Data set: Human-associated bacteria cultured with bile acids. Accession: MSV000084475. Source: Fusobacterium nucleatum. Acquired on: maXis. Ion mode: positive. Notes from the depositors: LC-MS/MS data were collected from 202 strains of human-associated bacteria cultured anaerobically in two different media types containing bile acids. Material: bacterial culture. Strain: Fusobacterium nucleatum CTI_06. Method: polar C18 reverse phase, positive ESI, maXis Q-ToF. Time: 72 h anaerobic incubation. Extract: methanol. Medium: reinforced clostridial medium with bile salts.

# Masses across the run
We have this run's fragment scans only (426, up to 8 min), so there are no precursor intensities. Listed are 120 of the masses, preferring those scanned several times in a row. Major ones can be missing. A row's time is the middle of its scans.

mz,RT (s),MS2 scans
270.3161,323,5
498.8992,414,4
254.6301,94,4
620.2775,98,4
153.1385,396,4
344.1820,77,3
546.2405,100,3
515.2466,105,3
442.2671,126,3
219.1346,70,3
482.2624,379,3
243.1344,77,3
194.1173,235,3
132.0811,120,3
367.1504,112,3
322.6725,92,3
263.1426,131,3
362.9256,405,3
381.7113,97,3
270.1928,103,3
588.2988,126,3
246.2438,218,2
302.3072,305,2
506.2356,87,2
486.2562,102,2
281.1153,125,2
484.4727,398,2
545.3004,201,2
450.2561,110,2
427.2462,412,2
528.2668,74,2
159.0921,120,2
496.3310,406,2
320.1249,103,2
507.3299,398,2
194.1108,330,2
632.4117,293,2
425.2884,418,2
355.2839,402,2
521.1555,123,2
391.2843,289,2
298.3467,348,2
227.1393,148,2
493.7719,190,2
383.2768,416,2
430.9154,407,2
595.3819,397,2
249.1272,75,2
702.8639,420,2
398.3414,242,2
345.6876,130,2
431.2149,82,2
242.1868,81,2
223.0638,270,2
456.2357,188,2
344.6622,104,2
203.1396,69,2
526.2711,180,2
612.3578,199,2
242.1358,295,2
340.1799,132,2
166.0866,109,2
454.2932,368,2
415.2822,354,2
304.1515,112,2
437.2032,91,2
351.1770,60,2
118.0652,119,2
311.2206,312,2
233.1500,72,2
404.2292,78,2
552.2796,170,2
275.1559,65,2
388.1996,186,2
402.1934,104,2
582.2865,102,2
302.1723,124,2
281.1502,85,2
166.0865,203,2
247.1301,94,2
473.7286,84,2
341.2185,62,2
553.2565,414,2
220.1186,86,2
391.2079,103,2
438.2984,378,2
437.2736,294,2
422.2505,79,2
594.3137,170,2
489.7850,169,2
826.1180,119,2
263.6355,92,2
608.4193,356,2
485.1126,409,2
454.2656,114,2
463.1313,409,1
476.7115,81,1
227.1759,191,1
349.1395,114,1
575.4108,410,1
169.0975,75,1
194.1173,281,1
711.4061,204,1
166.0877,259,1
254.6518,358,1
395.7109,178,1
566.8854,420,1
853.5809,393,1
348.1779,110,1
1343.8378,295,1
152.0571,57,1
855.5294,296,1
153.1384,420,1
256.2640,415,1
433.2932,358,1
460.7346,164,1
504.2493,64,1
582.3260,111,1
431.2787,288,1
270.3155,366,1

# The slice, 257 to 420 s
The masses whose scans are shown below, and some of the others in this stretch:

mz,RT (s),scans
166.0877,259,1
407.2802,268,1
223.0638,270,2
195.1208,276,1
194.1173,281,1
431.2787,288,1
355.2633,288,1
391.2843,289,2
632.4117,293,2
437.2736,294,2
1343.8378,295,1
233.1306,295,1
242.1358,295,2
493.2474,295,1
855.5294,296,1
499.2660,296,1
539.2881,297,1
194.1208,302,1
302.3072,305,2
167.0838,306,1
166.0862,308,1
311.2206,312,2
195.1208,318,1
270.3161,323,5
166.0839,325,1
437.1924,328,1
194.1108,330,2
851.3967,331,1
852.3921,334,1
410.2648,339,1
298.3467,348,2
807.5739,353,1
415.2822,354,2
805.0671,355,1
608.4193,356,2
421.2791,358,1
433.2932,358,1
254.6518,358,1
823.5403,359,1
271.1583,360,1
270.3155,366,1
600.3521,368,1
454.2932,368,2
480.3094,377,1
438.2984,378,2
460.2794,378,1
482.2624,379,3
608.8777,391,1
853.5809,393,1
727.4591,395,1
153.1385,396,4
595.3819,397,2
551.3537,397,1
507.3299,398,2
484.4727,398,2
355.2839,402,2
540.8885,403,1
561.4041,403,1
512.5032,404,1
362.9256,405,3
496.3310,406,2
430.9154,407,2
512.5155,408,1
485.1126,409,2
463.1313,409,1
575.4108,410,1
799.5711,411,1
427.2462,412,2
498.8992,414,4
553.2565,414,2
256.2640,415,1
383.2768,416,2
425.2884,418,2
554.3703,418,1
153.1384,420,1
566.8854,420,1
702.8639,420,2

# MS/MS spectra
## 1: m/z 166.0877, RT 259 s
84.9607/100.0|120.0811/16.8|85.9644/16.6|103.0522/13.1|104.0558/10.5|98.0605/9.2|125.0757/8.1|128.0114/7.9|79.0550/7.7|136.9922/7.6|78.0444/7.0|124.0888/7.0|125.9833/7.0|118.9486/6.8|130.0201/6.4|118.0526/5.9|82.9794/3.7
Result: Neutral losses: CH2O2 to 120.0811. Small ions: 120.0811 C8H10N+, 98.0605 C5H8NO+, 79.0550 C6H7+. Formula: undetermined. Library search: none.

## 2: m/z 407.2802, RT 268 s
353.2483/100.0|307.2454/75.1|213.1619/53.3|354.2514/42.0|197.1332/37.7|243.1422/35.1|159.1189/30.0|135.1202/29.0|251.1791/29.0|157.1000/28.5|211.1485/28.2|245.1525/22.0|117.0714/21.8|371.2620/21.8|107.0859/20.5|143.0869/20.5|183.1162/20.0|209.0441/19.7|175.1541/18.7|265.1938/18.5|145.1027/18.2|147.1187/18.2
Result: C24H39O5+; most likely C24H38O5 as [M+H]+. No structure assigned.

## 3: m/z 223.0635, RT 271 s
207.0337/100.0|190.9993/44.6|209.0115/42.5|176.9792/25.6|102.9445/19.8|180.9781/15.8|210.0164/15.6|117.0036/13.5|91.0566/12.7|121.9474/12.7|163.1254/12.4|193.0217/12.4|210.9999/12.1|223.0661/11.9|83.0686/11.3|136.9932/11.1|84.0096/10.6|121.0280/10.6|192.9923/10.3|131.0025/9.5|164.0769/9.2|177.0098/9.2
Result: Best ion formula, uncertain: C9H19S3+. This scan alone may not settle the call. Much of the strong signal is not assigned to this ion.

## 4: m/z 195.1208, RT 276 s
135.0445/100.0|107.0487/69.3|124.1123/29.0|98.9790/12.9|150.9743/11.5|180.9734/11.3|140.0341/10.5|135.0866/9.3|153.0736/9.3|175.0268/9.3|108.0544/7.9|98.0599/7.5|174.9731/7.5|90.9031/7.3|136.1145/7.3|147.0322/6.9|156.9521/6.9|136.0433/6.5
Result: The ion is C11H16NO2+. What was isolated is the M+1 isotope of that ion.

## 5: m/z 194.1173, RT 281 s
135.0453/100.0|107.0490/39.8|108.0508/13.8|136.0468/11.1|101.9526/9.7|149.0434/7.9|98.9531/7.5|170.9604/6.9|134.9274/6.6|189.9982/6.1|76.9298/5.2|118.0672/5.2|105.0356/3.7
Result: Best ion formula, uncertain: C11H16NO2+. This scan alone may not settle the call.

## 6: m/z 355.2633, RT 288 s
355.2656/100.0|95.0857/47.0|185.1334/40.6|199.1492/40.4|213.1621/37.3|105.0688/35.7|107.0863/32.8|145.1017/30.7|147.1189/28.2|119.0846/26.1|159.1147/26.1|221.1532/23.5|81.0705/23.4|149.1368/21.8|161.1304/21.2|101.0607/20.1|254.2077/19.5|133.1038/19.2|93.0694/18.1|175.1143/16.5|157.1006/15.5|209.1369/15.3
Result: The ion is C24H35O2+.

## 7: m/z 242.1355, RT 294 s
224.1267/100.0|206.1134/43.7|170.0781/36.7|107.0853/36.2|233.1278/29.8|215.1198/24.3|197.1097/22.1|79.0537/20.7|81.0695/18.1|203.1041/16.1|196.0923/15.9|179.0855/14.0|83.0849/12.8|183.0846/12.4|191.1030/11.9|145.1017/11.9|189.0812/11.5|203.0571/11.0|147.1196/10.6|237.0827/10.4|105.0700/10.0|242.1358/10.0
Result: Neutral losses: 2 H2O to 206.1134, C2H6O to 196.0923. Small ions: 83.0849 C6H11+. Formula: undetermined. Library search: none.

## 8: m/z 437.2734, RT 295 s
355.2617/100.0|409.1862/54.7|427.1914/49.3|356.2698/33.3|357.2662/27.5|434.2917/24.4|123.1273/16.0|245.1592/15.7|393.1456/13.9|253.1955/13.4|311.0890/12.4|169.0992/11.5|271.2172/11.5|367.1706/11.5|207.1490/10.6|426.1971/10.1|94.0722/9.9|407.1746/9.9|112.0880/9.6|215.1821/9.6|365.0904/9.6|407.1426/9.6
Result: Best ion formula, uncertain: C25H41O4S+. This scan alone may not settle the call. Much of the strong signal is not assigned to this ion.

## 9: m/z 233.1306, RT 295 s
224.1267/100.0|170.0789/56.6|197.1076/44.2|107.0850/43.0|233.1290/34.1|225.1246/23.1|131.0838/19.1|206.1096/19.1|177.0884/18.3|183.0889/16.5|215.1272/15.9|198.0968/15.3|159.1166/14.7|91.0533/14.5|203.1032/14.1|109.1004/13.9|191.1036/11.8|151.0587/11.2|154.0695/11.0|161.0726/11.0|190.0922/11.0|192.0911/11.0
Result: Small ions: 159.1166 C12H15+, 109.1004 C8H13+, 107.0850 C8H11+, 91.0533 C7H7+. Formula: undetermined. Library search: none.

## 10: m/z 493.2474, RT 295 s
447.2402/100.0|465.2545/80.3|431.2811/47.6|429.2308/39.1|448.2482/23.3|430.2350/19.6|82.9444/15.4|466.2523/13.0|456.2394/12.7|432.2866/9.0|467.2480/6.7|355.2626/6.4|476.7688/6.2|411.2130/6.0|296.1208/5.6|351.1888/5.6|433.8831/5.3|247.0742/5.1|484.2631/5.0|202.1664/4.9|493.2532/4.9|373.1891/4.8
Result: Best ion formula, uncertain: C27H33N4O5+. This scan alone may not settle the call.

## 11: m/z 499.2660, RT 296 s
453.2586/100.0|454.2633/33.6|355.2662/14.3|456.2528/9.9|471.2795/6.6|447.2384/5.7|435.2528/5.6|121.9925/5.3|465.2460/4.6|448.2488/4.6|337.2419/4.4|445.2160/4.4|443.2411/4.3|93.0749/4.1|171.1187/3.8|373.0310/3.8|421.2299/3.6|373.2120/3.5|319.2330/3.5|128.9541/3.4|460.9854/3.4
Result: Best ion formula, uncertain: C27H40NaO7+.
Peak assignments:
435.2528 = C26H36NaO4+ loss of CH2O2 + H2O
447.2384 = C25H35O7+ loss of C2H5Na
453.2586 = C26H38NaO5+ loss of CH2O2

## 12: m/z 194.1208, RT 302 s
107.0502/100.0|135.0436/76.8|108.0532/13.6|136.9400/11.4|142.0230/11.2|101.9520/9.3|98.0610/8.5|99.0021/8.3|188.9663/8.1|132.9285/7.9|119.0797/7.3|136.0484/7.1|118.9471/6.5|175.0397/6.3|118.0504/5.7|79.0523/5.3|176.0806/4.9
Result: Formula: undetermined. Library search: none.

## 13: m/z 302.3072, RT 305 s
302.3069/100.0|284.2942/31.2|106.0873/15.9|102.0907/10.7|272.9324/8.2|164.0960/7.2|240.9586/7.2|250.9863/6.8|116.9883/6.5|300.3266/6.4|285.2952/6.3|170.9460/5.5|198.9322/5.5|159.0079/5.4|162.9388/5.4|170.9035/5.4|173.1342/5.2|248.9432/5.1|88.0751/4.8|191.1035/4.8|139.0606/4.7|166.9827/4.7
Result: The ion is C18H40NO2+. This scan alone may not settle the call.

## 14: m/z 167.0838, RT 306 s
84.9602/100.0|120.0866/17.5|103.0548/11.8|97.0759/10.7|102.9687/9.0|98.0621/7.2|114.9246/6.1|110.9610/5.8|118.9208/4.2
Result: Small ions: 103.0548 C8H7+. Formula: undetermined. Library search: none.

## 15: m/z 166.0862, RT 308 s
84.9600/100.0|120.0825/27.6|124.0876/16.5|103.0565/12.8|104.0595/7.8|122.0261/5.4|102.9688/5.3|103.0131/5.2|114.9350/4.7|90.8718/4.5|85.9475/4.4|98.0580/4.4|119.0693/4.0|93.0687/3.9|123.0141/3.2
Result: The ion is C9H12NO2+. Much of the strong signal is not assigned to this ion.

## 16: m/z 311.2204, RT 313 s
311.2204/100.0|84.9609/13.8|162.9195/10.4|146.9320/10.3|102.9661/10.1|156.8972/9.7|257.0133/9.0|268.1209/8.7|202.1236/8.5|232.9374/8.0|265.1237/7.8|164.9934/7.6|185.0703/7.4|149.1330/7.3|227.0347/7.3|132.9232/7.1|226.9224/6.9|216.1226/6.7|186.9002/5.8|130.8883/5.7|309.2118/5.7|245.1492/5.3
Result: Best ion formula, uncertain: C16H32NaO4+. Another ion of the same compound would help confirm this.

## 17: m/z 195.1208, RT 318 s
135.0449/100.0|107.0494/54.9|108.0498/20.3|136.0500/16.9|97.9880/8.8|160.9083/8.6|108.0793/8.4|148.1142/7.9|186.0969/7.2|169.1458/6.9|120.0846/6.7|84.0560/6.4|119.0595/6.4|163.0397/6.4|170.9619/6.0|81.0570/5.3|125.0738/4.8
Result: The ion is C11H16NO2+. What was isolated is the M+1 isotope of that ion.

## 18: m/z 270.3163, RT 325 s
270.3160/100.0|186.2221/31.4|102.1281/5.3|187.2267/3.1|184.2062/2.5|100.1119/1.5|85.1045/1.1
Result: The ion is C18H40N+. Likely class: Organonitrogen compounds.
Peak assignments:
100.1119 = C6H14N+ loss of C12H26
102.1281 = C6H16N+ loss of C12H24
184.2062 = C12H26N+ loss of C6H14
186.2221 = C12H28N+ loss of C6H12
270.3160 = C18H40N+ precursor

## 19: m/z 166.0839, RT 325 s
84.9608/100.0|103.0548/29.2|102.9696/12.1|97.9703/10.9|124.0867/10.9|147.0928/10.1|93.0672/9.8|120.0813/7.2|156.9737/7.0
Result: Small ions: 124.0867 C6H10N3+. Formula: undetermined. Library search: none.

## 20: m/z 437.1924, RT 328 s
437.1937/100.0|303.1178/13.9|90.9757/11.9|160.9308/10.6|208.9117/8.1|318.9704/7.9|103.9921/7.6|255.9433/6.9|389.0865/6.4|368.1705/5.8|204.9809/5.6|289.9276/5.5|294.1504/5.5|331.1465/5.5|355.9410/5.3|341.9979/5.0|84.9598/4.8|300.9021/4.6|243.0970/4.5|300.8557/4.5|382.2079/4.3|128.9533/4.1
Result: Best ion formula, uncertain: C24H30NaO6+. This scan alone may not settle the call.

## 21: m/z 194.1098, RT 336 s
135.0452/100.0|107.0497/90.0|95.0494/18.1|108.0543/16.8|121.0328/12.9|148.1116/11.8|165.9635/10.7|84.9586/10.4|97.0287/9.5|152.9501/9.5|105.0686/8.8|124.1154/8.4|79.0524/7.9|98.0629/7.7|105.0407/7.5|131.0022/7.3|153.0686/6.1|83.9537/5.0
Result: Formula: undetermined. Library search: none.

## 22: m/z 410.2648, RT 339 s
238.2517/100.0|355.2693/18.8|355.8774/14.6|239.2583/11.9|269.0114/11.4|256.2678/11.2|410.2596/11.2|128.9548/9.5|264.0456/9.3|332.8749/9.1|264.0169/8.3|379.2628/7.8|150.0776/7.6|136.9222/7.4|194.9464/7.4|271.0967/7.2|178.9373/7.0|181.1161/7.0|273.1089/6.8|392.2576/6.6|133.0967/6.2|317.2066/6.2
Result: Likely the lipid LPE O-14:1 (C19H40NO6P, [M+H]+). This scan alone may not settle the call.
Peak assignments:
238.2517 = C16H32N+ loss of C3H9O6P
392.2576 = C19H39NO5P+ loss of H2O

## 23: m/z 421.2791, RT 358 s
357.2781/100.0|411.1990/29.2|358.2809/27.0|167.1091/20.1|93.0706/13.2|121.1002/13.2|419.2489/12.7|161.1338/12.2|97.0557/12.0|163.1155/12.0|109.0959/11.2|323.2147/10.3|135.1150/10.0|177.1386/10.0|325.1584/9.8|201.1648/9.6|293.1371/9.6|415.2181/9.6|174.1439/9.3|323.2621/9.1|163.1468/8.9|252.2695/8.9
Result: Small ions: 93.0706 C7H9+. Formula: undetermined. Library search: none.

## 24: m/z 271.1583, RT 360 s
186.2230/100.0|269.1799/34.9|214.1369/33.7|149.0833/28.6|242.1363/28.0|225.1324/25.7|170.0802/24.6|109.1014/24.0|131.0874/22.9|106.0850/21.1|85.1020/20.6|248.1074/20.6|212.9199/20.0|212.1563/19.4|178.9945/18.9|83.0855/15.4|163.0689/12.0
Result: Small ions: 109.1014 C8H13+, 85.1020 C6H13+, 83.0855 C6H11+. Formula: undetermined. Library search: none.

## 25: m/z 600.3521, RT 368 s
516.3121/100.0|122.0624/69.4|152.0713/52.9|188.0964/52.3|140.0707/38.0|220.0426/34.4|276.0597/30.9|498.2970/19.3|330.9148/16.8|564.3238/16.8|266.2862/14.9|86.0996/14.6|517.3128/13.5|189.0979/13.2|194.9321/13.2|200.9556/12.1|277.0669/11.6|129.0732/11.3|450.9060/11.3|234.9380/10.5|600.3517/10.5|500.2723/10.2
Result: Small ions: 152.0713 C8H10NO2+, 140.0707 C7H10NO2+. Formula: undetermined. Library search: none.

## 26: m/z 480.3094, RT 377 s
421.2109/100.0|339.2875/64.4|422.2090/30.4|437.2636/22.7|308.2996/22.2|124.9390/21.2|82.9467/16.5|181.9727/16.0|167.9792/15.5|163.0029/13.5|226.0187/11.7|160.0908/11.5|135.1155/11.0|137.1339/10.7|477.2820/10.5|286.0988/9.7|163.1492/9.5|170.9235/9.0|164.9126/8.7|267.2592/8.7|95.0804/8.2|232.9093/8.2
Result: Best ion formula, uncertain: C23H47NO7P+. Much of the strong signal is not assigned to this ion.

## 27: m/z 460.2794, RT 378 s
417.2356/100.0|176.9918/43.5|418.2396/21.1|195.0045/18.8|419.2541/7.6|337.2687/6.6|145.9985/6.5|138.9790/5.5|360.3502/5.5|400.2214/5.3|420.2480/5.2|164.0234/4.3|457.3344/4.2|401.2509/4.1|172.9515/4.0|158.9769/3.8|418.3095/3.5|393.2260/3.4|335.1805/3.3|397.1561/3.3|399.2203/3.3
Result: Tentatively the lipid LPE O-16:1 (C21H44NO6P, [M+Na]+).
Peak assignments:
138.9790 = C2H4O5P+
145.9985 = C2H6NNaO3P+
176.9918 = C3H7NaO5P+
400.2214 = C18H36NNaO5P+ loss of C3H8O
417.2356 = C19H39NaO6P+ loss of C2H5N
420.2480 = C18H40NNaO6P+ loss of C3H4

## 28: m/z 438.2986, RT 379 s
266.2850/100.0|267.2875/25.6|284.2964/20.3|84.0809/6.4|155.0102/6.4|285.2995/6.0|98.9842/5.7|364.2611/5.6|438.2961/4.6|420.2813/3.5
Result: Comes out with scan 27, and together they fit one molecule, C21H44NO6P, as [M+Na]+ there and [M+H]+ here. Lipid LPE O-16:1 (C21H44NO6P, [M+H]+), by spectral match.
Peak assignments:
84.0809 = C5H10N+
98.9842 = H4O4P+
155.0102 = C3H8O5P+
266.2850 = C18H36N+ loss of C3H9O6P
284.2964 = C18H38NO+ loss of C3H7O5P
364.2611 = C18H39NO4P+ loss of C3H6O2
438.2961 = C21H45NO6P+ precursor

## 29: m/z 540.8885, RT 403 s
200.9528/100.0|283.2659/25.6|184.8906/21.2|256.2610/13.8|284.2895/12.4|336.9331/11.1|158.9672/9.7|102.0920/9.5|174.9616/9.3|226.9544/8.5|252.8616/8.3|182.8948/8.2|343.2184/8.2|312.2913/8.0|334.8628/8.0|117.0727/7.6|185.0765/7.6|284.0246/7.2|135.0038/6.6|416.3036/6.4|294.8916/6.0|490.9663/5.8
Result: Likely inorganic or metal-containing ion. This scan alone may not settle the call.

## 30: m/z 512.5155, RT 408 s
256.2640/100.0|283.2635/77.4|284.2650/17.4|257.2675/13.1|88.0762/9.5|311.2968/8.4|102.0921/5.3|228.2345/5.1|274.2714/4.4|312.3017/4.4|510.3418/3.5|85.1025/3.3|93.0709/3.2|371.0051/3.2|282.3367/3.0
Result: Small ions: 102.0921 C5H12NO+, 88.0762 C4H10NO+. Candidate ion formulas, none certain: C31H66N3O2+, score 0.11. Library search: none.

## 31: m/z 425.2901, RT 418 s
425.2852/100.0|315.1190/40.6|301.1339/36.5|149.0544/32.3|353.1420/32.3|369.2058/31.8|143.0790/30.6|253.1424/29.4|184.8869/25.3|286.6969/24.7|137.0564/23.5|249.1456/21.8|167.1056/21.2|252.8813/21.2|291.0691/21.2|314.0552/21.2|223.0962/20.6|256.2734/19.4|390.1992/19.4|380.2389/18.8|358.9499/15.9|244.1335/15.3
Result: Best ion formula, uncertain: C22H42NaO6+. This scan alone may not settle the call. Much of the strong signal is not assigned to this ion.

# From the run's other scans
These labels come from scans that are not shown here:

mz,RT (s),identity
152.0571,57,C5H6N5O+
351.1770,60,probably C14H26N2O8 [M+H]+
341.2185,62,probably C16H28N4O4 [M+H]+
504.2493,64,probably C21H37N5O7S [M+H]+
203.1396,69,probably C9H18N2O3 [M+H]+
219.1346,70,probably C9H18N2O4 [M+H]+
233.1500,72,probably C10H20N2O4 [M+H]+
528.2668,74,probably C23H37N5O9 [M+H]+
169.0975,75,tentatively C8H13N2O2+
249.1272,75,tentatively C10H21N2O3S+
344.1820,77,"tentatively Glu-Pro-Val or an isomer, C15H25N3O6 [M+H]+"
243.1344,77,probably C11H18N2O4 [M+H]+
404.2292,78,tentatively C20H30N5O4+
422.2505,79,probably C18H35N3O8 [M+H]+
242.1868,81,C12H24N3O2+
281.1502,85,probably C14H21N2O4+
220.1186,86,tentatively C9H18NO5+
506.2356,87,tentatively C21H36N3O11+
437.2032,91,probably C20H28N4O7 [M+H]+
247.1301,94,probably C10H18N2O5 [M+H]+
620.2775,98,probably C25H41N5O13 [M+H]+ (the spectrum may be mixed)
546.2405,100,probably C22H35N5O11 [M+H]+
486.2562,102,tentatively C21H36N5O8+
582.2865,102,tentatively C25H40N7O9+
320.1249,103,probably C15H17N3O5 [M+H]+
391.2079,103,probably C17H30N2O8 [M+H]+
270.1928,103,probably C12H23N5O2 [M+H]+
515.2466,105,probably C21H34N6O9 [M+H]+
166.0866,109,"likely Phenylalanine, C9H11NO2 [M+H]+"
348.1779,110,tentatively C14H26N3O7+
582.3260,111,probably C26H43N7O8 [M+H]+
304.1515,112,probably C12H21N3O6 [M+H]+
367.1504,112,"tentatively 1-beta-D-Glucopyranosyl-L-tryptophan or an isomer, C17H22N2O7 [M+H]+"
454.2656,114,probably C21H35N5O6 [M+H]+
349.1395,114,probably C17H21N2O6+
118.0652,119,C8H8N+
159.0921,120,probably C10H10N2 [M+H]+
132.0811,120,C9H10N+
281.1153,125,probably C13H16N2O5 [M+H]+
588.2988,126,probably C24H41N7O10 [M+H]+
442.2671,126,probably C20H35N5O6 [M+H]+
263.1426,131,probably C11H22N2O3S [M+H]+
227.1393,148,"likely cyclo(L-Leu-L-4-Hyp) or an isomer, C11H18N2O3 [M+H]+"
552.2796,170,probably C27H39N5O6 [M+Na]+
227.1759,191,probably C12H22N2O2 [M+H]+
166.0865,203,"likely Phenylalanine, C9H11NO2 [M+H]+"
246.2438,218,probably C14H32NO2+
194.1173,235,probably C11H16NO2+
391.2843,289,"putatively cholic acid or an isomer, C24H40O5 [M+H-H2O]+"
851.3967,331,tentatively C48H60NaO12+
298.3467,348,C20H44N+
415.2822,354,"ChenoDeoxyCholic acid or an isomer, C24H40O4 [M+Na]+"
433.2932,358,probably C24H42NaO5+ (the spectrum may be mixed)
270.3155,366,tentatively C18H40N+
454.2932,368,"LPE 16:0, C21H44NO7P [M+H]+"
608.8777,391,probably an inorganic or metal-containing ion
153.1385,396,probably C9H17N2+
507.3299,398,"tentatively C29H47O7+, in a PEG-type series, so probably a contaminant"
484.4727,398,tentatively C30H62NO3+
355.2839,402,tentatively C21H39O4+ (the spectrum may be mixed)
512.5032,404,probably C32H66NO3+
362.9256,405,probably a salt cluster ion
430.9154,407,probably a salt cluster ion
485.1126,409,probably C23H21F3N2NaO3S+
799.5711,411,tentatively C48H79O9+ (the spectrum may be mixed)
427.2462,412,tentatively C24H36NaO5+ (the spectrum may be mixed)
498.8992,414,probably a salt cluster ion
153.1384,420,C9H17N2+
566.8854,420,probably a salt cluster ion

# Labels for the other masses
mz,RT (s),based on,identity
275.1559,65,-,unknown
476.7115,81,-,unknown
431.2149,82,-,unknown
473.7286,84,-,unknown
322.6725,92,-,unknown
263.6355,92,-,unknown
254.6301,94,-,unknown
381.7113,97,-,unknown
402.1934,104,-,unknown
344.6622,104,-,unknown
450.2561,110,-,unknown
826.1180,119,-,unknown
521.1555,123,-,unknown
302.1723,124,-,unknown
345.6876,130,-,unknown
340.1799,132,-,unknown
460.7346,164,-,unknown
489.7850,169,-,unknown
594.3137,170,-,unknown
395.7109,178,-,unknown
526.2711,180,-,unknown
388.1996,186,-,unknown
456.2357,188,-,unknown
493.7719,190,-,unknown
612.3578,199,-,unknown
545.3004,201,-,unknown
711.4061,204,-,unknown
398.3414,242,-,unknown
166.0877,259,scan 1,unknown
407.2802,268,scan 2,probably C24H38O5 [M+H]+
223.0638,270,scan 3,tentatively C9H19S3+ (the spectrum may be mixed)
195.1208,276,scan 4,perhaps an isotope peak of C11H16NO2+
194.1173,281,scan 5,tentatively C11H16NO2+
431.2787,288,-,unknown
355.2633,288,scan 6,probably C24H35O2+
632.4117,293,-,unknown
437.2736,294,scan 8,tentatively C25H41O4S+ (the spectrum may be mixed)
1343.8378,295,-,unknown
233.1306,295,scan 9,unknown
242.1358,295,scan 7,unknown
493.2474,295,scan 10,tentatively C27H33N4O5+
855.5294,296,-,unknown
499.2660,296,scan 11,tentatively C27H40NaO7+
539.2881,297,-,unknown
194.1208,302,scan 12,unknown
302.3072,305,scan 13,probably C18H40NO2+
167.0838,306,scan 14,unknown
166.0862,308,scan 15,probably C9H12NO2+ (the spectrum may be mixed)
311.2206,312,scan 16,tentatively C16H32NaO4+
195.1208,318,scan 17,perhaps an isotope peak of C11H16NO2+
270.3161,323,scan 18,C18H40N+
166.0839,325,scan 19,unknown
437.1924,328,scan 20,tentatively C24H30NaO6+
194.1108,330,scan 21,unknown
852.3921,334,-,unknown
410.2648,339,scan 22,"likely LPE O-14:1, C19H40NO6P [M+H]+"
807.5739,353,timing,probably [2M+Na]+ of the molecule that gives 415.2822 (ChenoDeoxyCholic acid or an isomer)
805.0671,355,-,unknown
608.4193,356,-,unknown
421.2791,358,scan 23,unknown
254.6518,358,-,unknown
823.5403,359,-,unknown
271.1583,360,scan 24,unknown
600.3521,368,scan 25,unknown
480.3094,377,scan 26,tentatively C23H47NO7P+ (the spectrum may be mixed)
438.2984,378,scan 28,"putatively LPE O-16:1, C21H44NO6P [M+H]+"
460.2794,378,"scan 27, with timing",probably [M+Na]+ of the molecule that gives 438.2984 (putatively LPE O-16:1)
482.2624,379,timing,probably [M+2Na-H]+ of the molecule that gives 438.2984 (putatively LPE O-16:1)
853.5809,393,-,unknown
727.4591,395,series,"likely a PEG-type polymer or detergent, one of a series 44.026 Da apart in neutral mass"
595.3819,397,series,"likely a PEG-type polymer or detergent, one of a series 44.026 Da apart in neutral mass"
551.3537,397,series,"likely a PEG-type polymer or detergent, one of a series 44.026 Da apart in neutral mass"
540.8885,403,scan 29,probably an inorganic or metal-containing ion
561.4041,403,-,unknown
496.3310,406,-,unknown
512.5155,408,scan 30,unknown
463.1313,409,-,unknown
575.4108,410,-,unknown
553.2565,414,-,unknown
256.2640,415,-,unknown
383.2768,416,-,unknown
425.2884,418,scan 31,tentatively C22H42NaO6+ (the spectrum may be mixed)
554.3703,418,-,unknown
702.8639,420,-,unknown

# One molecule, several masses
- At 354 s, 2 masses probably come from one molecule, ChenoDeoxyCholic acid or an isomer (C24H40O4): 415.2822 [M+Na]+ and 807.5739 [2M+Na]+.
- At 378 s, 3 masses probably come from one molecule, putatively LPE O-16:1 (C21H44NO6P): 438.2984 [M+H]+, 460.2794 [M+Na]+ and 482.2624 [M+2Na-H]+.